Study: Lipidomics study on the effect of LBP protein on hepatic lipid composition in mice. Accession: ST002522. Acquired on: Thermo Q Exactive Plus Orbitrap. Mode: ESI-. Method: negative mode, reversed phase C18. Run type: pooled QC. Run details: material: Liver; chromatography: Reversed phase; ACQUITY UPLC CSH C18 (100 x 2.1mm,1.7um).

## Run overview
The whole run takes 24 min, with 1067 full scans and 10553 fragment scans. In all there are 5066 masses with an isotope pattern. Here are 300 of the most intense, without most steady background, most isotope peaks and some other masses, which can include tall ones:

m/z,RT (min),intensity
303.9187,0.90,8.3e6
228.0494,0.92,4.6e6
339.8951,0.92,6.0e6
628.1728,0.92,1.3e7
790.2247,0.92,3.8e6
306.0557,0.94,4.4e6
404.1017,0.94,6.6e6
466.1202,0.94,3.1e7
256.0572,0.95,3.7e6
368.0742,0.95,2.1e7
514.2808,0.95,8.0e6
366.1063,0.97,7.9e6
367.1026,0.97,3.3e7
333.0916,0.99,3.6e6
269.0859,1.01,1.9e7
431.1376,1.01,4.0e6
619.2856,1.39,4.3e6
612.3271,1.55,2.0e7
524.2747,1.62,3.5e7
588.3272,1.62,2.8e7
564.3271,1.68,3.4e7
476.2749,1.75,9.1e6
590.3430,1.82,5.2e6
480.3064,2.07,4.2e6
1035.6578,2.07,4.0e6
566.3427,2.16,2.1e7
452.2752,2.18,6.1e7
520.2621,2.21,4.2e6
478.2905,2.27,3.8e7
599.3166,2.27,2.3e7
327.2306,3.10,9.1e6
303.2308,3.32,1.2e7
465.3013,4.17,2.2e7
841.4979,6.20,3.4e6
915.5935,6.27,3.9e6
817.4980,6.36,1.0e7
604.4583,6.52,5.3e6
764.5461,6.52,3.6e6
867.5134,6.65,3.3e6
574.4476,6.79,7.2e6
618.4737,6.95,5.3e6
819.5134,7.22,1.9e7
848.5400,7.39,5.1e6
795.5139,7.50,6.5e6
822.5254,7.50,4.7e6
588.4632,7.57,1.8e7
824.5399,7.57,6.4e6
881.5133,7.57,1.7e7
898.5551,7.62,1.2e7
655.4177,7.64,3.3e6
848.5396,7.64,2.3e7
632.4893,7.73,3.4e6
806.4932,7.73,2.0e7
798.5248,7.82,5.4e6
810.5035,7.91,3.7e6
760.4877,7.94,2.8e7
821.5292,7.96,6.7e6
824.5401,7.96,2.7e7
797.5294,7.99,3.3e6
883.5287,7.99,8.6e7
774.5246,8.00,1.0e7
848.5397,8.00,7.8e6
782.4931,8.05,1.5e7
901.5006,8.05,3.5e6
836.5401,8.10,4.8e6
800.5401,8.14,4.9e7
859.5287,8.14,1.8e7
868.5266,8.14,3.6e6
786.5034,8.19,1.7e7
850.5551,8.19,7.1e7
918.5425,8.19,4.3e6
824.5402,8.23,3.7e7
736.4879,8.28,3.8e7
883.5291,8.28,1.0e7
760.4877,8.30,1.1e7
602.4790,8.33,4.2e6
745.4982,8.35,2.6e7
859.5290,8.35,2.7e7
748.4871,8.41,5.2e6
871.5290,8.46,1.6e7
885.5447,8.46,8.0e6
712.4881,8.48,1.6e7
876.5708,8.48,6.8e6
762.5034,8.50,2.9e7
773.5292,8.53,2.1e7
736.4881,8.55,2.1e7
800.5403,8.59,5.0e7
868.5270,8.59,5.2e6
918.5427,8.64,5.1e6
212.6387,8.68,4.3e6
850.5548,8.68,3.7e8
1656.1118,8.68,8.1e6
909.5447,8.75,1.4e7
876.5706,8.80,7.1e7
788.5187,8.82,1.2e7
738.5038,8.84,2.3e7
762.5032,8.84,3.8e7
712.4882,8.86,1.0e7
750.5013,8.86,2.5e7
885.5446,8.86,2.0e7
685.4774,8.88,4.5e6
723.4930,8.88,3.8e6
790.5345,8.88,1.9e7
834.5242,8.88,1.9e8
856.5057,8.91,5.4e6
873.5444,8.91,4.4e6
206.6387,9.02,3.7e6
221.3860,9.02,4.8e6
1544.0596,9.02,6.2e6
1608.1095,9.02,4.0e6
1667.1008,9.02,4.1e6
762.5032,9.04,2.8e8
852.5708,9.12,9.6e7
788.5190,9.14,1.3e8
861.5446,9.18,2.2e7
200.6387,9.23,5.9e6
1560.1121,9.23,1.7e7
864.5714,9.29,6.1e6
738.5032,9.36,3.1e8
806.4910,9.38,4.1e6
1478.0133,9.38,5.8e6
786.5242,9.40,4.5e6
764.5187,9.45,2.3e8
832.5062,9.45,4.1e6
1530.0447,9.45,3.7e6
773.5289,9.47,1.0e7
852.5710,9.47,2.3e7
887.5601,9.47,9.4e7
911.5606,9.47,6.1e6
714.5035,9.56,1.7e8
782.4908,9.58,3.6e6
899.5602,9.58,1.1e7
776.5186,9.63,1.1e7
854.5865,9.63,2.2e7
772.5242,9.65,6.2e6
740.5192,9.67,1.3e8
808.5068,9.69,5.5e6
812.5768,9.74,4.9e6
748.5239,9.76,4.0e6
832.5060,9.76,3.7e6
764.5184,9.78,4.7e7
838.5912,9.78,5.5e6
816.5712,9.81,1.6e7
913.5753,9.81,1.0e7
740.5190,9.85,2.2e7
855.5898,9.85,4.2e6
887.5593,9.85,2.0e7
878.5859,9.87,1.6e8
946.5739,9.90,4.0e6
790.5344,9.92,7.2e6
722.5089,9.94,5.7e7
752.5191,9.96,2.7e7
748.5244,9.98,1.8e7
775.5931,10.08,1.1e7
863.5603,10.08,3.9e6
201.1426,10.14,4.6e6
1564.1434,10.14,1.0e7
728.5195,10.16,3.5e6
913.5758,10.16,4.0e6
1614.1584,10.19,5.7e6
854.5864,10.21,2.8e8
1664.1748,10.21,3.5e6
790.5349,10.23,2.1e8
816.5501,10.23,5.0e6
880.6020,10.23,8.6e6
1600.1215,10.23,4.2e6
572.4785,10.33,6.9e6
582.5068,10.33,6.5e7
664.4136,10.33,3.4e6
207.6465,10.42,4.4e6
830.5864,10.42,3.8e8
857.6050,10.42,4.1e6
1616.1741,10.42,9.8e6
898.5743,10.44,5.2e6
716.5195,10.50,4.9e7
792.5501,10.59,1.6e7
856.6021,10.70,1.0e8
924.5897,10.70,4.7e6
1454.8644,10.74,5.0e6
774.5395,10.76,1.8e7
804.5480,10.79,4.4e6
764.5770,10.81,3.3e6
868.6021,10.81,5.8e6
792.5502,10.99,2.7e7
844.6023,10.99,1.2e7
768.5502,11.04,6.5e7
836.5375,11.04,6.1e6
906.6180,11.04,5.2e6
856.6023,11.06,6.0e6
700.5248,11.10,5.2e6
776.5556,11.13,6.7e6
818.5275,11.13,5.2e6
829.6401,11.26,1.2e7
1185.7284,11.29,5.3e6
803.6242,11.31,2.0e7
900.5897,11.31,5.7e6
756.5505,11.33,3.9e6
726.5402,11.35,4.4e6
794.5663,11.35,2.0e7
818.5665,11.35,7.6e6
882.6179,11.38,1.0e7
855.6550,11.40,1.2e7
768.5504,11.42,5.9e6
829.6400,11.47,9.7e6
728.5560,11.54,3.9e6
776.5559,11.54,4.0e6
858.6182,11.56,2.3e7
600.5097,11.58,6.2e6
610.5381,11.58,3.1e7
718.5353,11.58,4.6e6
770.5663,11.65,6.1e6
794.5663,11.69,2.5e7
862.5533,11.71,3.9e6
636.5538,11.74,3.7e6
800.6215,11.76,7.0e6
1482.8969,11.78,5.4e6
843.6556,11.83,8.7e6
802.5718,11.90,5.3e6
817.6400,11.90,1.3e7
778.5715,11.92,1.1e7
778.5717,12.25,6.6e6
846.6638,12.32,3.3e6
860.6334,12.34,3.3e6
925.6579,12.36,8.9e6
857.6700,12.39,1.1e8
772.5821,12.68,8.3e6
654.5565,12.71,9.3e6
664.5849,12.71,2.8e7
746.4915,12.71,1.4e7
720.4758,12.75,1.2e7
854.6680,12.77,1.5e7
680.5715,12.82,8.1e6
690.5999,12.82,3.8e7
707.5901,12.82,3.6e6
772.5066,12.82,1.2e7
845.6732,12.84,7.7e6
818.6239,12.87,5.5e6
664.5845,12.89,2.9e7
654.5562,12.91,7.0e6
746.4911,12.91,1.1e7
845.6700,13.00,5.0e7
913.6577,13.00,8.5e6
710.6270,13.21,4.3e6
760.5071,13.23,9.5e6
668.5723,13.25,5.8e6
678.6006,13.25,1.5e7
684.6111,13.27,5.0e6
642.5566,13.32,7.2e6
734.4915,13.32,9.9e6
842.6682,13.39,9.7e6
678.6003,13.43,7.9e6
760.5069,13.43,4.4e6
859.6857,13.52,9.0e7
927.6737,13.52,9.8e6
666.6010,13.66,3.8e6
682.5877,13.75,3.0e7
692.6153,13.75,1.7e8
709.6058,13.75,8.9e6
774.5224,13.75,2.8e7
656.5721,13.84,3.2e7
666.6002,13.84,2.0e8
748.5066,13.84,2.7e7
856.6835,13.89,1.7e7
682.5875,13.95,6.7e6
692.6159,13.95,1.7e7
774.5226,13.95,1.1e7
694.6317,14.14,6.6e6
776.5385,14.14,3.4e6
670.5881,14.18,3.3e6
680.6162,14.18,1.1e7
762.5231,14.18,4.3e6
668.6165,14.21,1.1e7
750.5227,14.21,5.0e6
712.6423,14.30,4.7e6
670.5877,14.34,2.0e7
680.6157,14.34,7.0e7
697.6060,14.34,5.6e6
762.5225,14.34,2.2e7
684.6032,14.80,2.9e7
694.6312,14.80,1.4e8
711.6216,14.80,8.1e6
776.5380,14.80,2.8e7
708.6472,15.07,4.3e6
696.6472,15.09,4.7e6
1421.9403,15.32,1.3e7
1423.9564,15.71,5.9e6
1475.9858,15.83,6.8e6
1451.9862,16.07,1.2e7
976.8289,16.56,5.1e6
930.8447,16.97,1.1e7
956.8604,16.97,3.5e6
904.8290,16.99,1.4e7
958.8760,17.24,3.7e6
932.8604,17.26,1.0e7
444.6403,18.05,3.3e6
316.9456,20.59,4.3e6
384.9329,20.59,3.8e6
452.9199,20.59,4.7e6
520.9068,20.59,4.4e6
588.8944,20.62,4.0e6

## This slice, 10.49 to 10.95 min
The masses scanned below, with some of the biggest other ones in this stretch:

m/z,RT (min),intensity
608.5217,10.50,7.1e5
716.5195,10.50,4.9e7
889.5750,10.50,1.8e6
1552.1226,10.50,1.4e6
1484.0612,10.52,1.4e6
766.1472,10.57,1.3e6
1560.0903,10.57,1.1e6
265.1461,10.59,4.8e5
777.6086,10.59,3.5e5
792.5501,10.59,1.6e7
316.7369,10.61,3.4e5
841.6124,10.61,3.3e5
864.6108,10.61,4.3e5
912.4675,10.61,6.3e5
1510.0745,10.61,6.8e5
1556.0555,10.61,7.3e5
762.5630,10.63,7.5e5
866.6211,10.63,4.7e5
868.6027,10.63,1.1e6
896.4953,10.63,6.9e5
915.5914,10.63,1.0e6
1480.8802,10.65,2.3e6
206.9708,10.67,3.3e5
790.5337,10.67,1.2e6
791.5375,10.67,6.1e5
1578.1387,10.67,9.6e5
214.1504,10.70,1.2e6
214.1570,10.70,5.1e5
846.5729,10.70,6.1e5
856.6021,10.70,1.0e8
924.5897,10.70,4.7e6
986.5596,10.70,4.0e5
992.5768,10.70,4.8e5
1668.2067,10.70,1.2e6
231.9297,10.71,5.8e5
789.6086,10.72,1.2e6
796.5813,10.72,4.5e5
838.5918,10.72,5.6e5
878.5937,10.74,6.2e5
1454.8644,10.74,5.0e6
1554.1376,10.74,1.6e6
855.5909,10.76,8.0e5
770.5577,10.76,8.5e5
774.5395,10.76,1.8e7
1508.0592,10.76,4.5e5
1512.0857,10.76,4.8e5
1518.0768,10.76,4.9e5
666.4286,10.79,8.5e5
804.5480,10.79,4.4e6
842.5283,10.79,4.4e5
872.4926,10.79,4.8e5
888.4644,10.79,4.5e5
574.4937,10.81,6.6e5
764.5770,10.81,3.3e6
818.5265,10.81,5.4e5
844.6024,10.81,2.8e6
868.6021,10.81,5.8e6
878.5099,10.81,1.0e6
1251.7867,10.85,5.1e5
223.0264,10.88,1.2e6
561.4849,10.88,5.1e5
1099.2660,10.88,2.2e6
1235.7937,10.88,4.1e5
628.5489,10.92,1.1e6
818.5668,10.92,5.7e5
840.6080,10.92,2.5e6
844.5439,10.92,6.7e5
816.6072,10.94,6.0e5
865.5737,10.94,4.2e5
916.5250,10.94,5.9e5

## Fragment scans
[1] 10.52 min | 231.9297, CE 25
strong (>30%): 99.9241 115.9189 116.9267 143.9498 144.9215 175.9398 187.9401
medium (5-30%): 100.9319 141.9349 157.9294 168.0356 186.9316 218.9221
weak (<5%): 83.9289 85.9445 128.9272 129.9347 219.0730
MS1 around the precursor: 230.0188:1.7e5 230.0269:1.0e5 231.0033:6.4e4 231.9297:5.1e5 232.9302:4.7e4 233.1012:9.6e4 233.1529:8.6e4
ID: Likely inorganic or metal-containing ion. Estimated probability 0.80.

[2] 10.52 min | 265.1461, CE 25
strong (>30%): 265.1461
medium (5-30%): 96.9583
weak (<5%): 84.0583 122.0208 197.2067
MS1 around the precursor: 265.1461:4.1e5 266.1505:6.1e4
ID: Ion formula probably C12H25O4S-.

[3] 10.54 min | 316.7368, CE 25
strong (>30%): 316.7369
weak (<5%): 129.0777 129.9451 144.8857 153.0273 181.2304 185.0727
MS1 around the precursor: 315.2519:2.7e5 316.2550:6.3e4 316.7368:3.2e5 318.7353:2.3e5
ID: Likely inorganic or metal-containing ion. A better scan would help confirm this. Estimated probability 0.78.

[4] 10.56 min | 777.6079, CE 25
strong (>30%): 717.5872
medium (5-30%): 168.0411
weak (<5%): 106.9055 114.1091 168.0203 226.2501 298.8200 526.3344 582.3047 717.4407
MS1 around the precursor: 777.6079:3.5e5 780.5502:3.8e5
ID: SM 36:0;O2, C41H85N2O6P, [M+HCOO]-; sphingomyelin by its class-specific fragments.
Fragment ions:
- m/z 168.0411 C4H11NO4P-
- m/z 717.5872 C40H82N2O6P-

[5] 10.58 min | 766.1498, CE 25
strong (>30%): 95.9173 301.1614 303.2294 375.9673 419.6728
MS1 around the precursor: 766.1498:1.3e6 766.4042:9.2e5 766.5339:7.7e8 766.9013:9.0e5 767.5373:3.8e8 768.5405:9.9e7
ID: Likely multiply charged ion. This ion alone may not settle the call. Estimated probability 0.90. The spectrum may be mixed.

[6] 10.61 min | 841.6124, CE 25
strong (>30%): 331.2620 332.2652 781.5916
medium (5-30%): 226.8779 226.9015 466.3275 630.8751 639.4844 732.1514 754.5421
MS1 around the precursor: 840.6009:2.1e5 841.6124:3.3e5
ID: The ion is C47H87NO9P-. What was isolated is the M+1 isotope of that ion.

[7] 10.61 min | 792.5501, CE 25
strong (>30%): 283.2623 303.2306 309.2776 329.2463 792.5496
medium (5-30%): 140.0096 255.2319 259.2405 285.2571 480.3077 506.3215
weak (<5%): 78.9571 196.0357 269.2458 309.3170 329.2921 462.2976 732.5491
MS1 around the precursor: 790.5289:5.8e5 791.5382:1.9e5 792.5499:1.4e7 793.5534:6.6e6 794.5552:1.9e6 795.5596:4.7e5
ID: Fragments are those of a phosphatidylethanolamine. Mass fits PE 40:5, C45H80NO8P, as [M-H]-. Only the total of carbons and double bonds is known.
Fragment ions:
- m/z 255.2319 C16H31O2-
- m/z 259.2405 C19H31-
- m/z 283.2623 C18H35O2-
- m/z 285.2571 C21H33-
- m/z 303.2306 C20H31O2-
- m/z 309.2776 C20H37O2-
- m/z 329.2463 C22H33O2-
- m/z 506.3215 C25H49NO7P-
- m/z 792.5496 C45H79NO8P- precursor

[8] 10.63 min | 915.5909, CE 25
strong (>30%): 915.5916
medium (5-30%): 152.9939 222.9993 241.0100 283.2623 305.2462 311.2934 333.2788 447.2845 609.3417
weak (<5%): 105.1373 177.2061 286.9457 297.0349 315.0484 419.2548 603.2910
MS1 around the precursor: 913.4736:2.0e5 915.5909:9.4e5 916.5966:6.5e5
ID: Lipid: PI 40:3 (C49H89O13P, [M-H]-).
Fragment ions:
- m/z 152.9939 C3H6O5P-
- m/z 222.9993 C6H8O7P-
- m/z 241.0100 C6H10O8P-
- m/z 283.2623 C18H35O2-
- m/z 297.0349 C9H14O9P-
- m/z 305.2462 C20H33O2-
- m/z 311.2934 C20H39O2-
- m/z 315.0484 C16H11O7-
- m/z 447.2845 C23H44O6P-
- m/z 603.2910 C29H48O11P-
- m/z 915.5916 C49H88O13P- precursor

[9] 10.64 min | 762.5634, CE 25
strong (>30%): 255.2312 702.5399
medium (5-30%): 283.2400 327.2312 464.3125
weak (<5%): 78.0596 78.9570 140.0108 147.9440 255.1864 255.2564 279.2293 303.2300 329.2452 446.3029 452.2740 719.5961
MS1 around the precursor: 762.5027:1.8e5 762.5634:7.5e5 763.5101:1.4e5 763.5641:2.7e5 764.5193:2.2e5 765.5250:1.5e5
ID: C41H81NO9P-; most likely C40H80NO7P as [M+HCOO]-. No structure assigned. Estimated probability 0.88.
Fragment ions:
- m/z 255.2312 C16H31O2-
- m/z 283.2400 C21H31-
- m/z 327.2312 C22H31O2-
- m/z 329.2452 C22H33O2-
- m/z 464.3125 C23H47NO6P-
- m/z 702.5399 C39H77NO7P-

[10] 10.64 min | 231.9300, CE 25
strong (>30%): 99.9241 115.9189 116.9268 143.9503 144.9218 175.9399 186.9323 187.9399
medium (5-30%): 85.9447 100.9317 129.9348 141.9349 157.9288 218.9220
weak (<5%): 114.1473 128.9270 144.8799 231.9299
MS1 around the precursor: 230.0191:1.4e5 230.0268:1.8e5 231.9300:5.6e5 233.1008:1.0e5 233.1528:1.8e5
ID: Likely inorganic or metal-containing ion. Estimated probability 0.80.

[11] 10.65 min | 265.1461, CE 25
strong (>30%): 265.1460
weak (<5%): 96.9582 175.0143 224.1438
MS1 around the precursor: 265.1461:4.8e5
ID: Ion formula probably C12H25O4S-.

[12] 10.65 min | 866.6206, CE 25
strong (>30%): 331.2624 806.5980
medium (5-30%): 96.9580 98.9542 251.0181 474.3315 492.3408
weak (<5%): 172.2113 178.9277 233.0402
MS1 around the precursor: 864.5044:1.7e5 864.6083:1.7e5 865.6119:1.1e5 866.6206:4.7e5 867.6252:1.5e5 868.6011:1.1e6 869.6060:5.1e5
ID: Tentatively the lipid PC O-40:5 (C48H88NO7P, [M+HCOO]-). Estimated probability 0.52.
Fragment ions:
- m/z 331.2624 C22H35O2-
- m/z 474.3315 C25H49NO5P-
- m/z 492.3408 C25H51NO6P-

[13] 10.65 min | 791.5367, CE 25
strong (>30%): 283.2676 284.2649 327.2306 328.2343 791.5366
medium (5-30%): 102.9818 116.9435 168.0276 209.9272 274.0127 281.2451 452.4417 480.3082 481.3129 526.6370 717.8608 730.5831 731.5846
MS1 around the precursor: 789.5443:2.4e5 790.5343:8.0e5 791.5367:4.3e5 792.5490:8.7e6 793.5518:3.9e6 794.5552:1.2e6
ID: The ion is C45H77NO8P-. What was isolated is the M+1 isotope of that ion.

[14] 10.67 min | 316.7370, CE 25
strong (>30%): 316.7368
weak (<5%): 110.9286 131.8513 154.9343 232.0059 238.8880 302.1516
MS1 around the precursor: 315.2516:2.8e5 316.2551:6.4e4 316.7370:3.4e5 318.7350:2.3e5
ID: Likely inorganic or metal-containing ion. Estimated probability 0.65.

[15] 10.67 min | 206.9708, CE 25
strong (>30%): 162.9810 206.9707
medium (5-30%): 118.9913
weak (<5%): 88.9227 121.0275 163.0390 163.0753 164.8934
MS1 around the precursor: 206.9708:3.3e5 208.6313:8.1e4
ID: Likely inorganic or metal-containing ion. A better scan would help confirm this. Estimated probability 0.78.

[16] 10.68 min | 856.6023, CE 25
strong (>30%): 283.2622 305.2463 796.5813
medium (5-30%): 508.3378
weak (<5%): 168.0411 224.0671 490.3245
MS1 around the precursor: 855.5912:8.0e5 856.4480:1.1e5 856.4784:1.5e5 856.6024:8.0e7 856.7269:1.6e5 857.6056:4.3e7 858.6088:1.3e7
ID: Level 3: PC 18:0_20:3 | C46H86NO8P | [M+HCOO]-.
Fragment ions:
- m/z 283.2622 C18H35O2-
- m/z 305.2463 C20H33O2-
- m/z 508.3378 C25H51NO7P-
- m/z 796.5813 C45H83NO8P-

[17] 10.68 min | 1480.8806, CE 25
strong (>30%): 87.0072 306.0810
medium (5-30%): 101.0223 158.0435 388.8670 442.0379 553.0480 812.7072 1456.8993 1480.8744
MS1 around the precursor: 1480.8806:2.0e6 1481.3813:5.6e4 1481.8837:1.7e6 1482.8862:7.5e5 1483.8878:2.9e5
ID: [M-H]- of C73H131N3O27; a weak lead is CCCCCCCCC=CCCCCCCCCCCCCCC(=O)NC(COC1OC(CO)C(OC2OC(CO)C(OC3OC(CO)C(O)C(O)C3NC(C)=O)C(OC3(C(=O)O)CC(O)C(NC(=O)CO)C(C(O)C(O)CO)O3)C2O)C(O)C1O)C(O)C=CCCCCCCCCCCCCC or something close to it. Estimated probability 0.58.
Fragment ions:
- m/z 306.0810 C11H16NO9-
- m/z 442.0379 C20H12NO11-
- m/z 1480.8744 C73H130N3O27- precursor

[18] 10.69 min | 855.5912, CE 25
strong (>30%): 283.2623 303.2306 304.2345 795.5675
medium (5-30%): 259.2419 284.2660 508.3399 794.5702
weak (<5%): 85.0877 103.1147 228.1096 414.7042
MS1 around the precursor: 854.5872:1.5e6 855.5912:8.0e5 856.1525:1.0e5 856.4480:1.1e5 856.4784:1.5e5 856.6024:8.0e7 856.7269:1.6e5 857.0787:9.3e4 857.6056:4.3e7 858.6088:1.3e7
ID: The ion is C47H85NO10P-. What was isolated is the M+1 isotope of that ion.

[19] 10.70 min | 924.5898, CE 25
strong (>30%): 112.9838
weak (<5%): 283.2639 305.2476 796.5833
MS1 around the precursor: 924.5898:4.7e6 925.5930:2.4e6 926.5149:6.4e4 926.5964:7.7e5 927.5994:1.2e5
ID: Comes out with scan 16, and together they fit one molecule, C46H86NO8P, as [M+HCOO]- there and [M+HCOO+HCOONa]- here. So this ion is probably C48H88NNaO12P-.
Fragment ions:
- m/z 112.9838 C2H2NaO4-

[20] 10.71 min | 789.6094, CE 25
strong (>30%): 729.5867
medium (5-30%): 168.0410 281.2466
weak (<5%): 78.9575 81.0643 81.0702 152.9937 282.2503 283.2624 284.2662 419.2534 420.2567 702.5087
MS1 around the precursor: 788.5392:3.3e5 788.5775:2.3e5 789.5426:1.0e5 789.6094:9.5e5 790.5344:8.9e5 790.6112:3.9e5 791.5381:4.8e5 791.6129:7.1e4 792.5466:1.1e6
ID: sphingomyelin; SM 37:1;O2; C42H85N2O6P; [M+HCOO]-.
Fragment ions:
- m/z 168.0410 C4H11NO4P-
- m/z 281.2466 C18H33O2-
- m/z 729.5867 C41H82N2O6P-

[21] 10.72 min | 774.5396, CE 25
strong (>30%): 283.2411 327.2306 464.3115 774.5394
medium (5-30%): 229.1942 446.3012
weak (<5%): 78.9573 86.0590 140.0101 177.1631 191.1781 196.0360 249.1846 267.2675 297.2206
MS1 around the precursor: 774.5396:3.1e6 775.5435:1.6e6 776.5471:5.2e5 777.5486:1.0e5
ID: Tentatively the lipid PE O-40:7 (C45H78NO7P, [M-H]-). Estimated probability 0.58.
Fragment ions:
- m/z 229.1942 C17H25-
- m/z 283.2411 C21H31-
- m/z 327.2306 C22H31O2-
- m/z 446.3012 C23H45NO5P-
- m/z 464.3115 C23H47NO6P-
- m/z 774.5394 C45H77NO7P- precursor

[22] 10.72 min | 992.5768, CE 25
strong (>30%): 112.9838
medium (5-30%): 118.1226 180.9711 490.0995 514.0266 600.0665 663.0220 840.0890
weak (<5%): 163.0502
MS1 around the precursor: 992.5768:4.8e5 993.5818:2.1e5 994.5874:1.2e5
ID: Ion formula probably C51H86F3NO12P-. This ion alone may not settle the call. Estimated probability 0.88.
Fragment ions:
- m/z 118.1226 C6H16NO-
- m/z 180.9711 CH4F2O6P-

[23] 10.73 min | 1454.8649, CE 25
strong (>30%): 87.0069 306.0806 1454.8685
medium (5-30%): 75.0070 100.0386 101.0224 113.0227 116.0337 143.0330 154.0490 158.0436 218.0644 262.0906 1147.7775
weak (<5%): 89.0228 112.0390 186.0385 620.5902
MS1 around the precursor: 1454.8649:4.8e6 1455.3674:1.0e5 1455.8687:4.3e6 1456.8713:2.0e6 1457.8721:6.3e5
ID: [M-H]- of C71H129N3O27; a weak lead is CCCCCCCCCCCCCC=CC(O)C(COC1OC(CO)C(OC2OC(CO)C(OC3OC(CO)C(O)C(O)C3NC(C)=O)C(OC3(C(=O)O)CC(O)C(NC(=O)CO)C(C(O)C(O)CO)O3)C2O)C(O)C1O)NC(=O)CCCCCCCCCCCCCCCCCCCCC or something close to it. Estimated probability 0.52. Likely class: Sphingolipids.
Fragment ions:
- m/z 89.0228 C3H5O3-
- m/z 112.0390 C5H6NO2-
- m/z 113.0227 C5H5O3-
- m/z 116.0337 C4H6NO3-
- m/z 143.0330 C6H7O4-
- m/z 154.0490 C7H8NO3-
- m/z 186.0385 C7H8NO5-
- m/z 218.0644 C8H12NO6-
- m/z 262.0906 C10H16NO7-
- m/z 306.0806 C11H16NO9-
- m/z 1454.8685 C71H128N3O27- precursor
Possible structures for C71H129N3O27 [M-H]- (probability):
- CCCCCCCCCCCCCC=CC(O)C(COC1OC(CO)C(OC2OC(CO)C(OC3OC(CO)C(O)C(O)C3NC(C)=O)C(OC3(C(=O)O)CC(O)C(NC(=O)CO)C(C(O)C(O)CO)O3)C2O)C(O)C1O)NC(=O)CCCCCCCCCCCCCCCCCCCCC 0.16
- none of these 0.84

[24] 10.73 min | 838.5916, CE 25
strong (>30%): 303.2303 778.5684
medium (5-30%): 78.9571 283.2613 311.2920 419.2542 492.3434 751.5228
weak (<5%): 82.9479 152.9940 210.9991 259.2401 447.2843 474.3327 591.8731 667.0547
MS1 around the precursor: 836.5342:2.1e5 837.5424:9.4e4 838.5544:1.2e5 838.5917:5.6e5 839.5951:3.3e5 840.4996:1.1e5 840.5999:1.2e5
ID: C47H85NO9P-; most likely C46H84NO7P as [M+HCOO]-. No structure assigned. Estimated probability 0.90. Likely class: Glycerophospholipids.
Fragment ions:
- m/z 283.2613 C18H35O2-
- m/z 303.2303 C20H31O2-
- m/z 419.2542 C21H40O6P-
- m/z 492.3434 C25H51NO6P-
- m/z 751.5228 C43H76O8P-
- m/z 778.5684 C45H81NO7P-

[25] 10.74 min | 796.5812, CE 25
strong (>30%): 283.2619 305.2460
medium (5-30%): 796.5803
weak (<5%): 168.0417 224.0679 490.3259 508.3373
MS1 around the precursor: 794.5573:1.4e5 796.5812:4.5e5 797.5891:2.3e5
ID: Comes out with scan 16, whose fragments include this mass, so it may be a piece broken off in the ion source. Going by this scan only: C45H83NO8P-; most likely C45H84NO8P as [M-H]-. No structure assigned. Estimated probability 1.00.
Fragment ions:
- m/z 283.2619 C18H35O2-
- m/z 305.2460 C20H33O2-
- m/z 508.3373 C25H51NO7P-
- m/z 796.5803 C45H83NO8P- precursor
Possible structures for C45H84NO8P [M-H]- (probability):
- CCCCCCCCC=CCC=CCC=CCCCC(=O)OC(COC(=O)CCCCCCCCCCCCCCCCC)COP(=O)(O)OCCN(C)C 0.22
- CCCCCCCCC=CCC=CCC=CCCCC(=O)OCC(COP(=O)(O)OCCN(C)C)OC(=O)CCCCCCCCCCCCCCCCC 0.06
- none of these 0.72

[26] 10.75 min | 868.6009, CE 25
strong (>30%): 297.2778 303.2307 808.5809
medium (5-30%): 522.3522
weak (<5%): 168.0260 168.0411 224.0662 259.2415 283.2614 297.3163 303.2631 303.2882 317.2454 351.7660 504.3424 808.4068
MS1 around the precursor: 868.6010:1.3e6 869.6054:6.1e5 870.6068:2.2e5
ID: Fragments are those of a phosphatidylcholine. Mass fits PC 19:0_20:4, C47H86NO8P, as [M+HCOO]-.
Fragment ions:
- m/z 259.2415 C19H31-
- m/z 297.2778 C19H37O2-
- m/z 303.2307 C20H31O2-
- m/z 522.3522 C26H53NO7P-
- m/z 808.5809 C46H83NO8P-

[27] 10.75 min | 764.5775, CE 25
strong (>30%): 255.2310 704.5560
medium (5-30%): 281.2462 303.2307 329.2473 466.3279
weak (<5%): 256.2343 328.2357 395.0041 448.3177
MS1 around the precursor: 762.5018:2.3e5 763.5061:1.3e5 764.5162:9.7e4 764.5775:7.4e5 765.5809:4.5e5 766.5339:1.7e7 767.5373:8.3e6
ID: C41H83NO9P-; most likely C40H82NO7P as [M+HCOO]-. No structure assigned. Estimated probability 0.97.
Fragment ions:
- m/z 255.2310 C16H31O2-
- m/z 281.2462 C18H33O2-
- m/z 303.2307 C20H31O2-
- m/z 466.3279 C23H49NO6P-
- m/z 704.5560 C39H79NO7P-

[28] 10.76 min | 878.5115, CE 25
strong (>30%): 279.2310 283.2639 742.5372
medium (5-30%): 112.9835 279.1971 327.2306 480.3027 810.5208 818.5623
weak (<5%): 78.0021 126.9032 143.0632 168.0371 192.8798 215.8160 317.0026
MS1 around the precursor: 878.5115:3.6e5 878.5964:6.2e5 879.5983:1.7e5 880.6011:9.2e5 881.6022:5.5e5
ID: Likely the lipid PE 38:5 (C43H76NO8P, [M+CF3COO]-). This ion alone may not settle the call. Estimated probability 0.86. The spectrum may be mixed.

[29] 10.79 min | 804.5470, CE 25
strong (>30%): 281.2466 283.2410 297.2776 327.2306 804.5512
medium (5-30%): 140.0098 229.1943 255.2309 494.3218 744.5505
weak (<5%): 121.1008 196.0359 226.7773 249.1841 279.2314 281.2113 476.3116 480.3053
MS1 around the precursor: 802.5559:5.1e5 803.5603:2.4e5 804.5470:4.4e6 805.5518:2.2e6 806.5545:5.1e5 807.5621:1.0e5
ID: The fragments point to phosphatidylethanolamine: PE 19:0_22:6, C46H80NO8P, [M-H]-.
Fragment ions:
- m/z 140.0098 C2H7NO4P-
- m/z 196.0359 C5H11NO5P-
- m/z 229.1943 C17H25-
- m/z 255.2309 C16H31O2-
- m/z 281.2466 C18H33O2-
- m/z 283.2410 C21H31-
- m/z 297.2776 C19H37O2-
- m/z 327.2306 C22H31O2-
- m/z 494.3218 C24H49NO7P-
- m/z 804.5512 C46H79NO8P- precursor

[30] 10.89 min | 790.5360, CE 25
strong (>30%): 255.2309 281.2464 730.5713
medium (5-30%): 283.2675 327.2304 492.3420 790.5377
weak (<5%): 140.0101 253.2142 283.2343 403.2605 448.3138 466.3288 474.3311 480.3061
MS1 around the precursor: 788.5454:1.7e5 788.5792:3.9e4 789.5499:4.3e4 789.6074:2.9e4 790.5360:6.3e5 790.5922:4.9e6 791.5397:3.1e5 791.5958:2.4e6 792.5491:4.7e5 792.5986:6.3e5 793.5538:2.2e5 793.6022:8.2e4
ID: C45H77NO8P-; most likely C45H78NO8P as [M-H]-. No structure assigned. Estimated probability 0.93. The spectrum may be mixed.
Fragment ions:
- m/z 255.2309 C16H31O2-
- m/z 281.2464 C18H33O2-
- m/z 327.2304 C22H31O2-
- m/z 492.3420 C25H51NO6P-
- m/z 790.5377 C45H77NO8P- precursor
Possible structures for C45H78NO8P [M-H]- (probability):
- PE-NMe2(22:6(4Z,7Z,10Z,13Z,16Z,19Z)/16:0), CCC=CCC=CCC=CCC=CCC=CCC=CCCC(=O)OCC(COP(=O)(O)OCCN(C)C)OC(=O)CCCCCCCCCCCCCCC 0.14
- PE-NMe2(16:0/22:6(4Z,7Z,10Z,13Z,16Z,19Z)), CCC=CCC=CCC=CCC=CCC=CCC=CCCC(=O)OC(COC(=O)CCCCCCCCCCCCCCC)COP(=O)(O)OCCN(C)C 0.13
- PE-NMe2(20:5(5Z,8Z,11Z,14Z,17Z)/18:1(9Z)), CCC=CCC=CCC=CCC=CCC=CCCCC(=O)OCC(COP(=O)(O)OCCN(C)C)OC(=O)CCCCCCCC=CCCCCCCCC 0.09
- PE-NMe2(18:1(9Z)/20:5(5Z,8Z,11Z,14Z,17Z)), CCC=CCC=CCC=CCC=CCC=CCCCC(=O)OC(COC(=O)CCCCCCCC=CCCCCCCCC)COP(=O)(O)OCCN(C)C 0.07
- none of these 0.57

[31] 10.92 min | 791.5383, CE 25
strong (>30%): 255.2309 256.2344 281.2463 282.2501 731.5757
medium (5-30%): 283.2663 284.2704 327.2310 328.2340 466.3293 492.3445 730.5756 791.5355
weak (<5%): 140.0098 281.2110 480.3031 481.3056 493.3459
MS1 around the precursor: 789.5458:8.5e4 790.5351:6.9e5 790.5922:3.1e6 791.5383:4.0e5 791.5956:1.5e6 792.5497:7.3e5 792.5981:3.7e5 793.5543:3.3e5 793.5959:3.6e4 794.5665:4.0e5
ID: The ion is C45H77NO8P-. What was isolated is the M+1 isotope of that ion. The spectrum may be mixed.

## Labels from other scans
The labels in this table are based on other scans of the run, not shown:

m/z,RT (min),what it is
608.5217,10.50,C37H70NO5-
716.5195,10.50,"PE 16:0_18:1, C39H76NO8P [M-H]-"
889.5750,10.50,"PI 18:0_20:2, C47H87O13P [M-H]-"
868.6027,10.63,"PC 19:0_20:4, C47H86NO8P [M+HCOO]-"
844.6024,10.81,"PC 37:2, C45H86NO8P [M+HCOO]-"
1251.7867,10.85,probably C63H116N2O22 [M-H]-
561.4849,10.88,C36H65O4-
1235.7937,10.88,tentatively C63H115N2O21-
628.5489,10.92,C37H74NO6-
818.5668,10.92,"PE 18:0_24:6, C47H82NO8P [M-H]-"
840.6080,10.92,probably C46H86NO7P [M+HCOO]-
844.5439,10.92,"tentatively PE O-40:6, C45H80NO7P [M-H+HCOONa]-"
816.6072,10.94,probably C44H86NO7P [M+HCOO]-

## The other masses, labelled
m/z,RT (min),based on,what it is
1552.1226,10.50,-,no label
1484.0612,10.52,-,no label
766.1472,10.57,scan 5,probably a multiply charged ion
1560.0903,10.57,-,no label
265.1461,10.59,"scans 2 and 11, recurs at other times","tentatively C12H25O4S- (perhaps background, or a peak's tail)"
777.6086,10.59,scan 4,"SM 36:0;O2, C41H85N2O6P [M+HCOO]-"
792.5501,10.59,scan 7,"PE 40:5, C45H80NO8P [M-H]-"
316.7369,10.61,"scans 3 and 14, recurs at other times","probably an inorganic or metal-containing ion (perhaps background, or a peak's tail)"
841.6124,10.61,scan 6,perhaps an isotope peak of C47H87NO9P-
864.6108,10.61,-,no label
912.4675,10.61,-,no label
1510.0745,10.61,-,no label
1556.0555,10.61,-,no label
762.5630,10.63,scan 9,probably C40H80NO7P [M+HCOO]-
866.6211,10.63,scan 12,"tentatively PC O-40:5, C48H88NO7P [M+HCOO]-"
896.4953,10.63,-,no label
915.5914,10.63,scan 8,"PI 40:3, C49H89O13P [M-H]-"
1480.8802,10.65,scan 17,"tentatively CCCCCCCCC=CCCCCCCCCCCCCCC(=O)NC(COC1OC(CO)C(OC2OC(CO)C(OC3OC(CO)C(O)C(O)C3NC(C)=O)C(OC3(C(=O)O)CC(O)C(NC(=O)CO)C(C(O)C(O)CO)O3)C2O)C(O)C1O)C(O)C=CCCCCCCCCCCCCC or an isomer, C73H131N3O27 [M-H]-"
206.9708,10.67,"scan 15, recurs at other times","probably an inorganic or metal-containing ion (perhaps background, or a peak's tail)"
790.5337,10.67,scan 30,probably C45H78NO8P [M-H]- (the spectrum may be mixed)
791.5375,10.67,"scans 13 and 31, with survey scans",probably an isotope peak of 790.5337
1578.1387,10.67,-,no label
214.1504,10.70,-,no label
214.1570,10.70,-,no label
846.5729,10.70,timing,probably [M+Cl]- of the molecule that gives 856.6021 (PC 18:0_20:3)
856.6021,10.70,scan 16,"PC 18:0_20:3, C46H86NO8P [M+HCOO]-"
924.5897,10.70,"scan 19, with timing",probably [M+HCOO+HCOONa]- of the molecule that gives 856.6021 (PC 18:0_20:3)
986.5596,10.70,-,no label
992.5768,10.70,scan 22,tentatively C51H86F3NO12P-
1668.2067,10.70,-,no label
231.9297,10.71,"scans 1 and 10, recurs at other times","probably an inorganic or metal-containing ion (perhaps background, or a peak's tail)"
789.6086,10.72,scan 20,"SM 37:1;O2, C42H85N2O6P [M+HCOO]-"
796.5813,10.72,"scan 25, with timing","C45H83NO8P-, probably an in-source fragment of the molecule that gives 856.6021 (PC 18:0_20:3)"
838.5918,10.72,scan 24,probably C46H84NO7P [M+HCOO]-
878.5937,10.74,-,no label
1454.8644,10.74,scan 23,"tentatively CCCCCCCCCCCCCC=CC(O)C(COC1OC(CO)C(OC2OC(CO)C(OC3OC(CO)C(O)C(O)C3NC(C)=O)C(OC3(C(=O)O)CC(O)C(NC(=O)CO)C(C(O)C(O)CO)O3)C2O)C(O)C1O)NC(=O)CCCCCCCCCCCCCCCCCCCCC or an isomer, C71H129N3O27 [M-H]-"
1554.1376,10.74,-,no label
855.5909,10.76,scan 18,perhaps an isotope peak of C47H85NO10P-
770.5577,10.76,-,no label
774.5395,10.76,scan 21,"tentatively PE O-40:7, C45H78NO7P [M-H]-"
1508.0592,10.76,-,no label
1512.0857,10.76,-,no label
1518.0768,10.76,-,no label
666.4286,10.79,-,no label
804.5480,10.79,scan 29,"PE 19:0_22:6, C46H80NO8P [M-H]-"
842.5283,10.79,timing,probably [M-H+HCOONa]- of the molecule that gives 774.5395 (tentatively PE O-40:7)
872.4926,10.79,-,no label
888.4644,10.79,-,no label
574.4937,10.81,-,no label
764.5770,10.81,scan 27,probably C40H82NO7P [M+HCOO]-
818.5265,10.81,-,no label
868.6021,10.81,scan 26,"PC 19:0_20:4, C47H86NO8P [M+HCOO]-"
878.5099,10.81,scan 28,"likely PE 38:5, C43H76NO8P [M+CF3COO]- (the spectrum may be mixed)"
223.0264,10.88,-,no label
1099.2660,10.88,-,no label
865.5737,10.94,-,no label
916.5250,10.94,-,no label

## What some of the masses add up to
- At 10.70 min, 4 masses probably come from one molecule, PC 18:0_20:3 (C46H86NO8P): 856.6021 [M+HCOO]-, 846.5729 [M+Cl]-, 924.5897 [M+HCOO+HCOONa]- and 796.5813 fragment.
- At 10.76 min, 2 masses probably come from one molecule, tentatively PE O-40:7 (C45H78NO7P): 774.5395 [M-H]- and 842.5283 [M-H+HCOONa]-.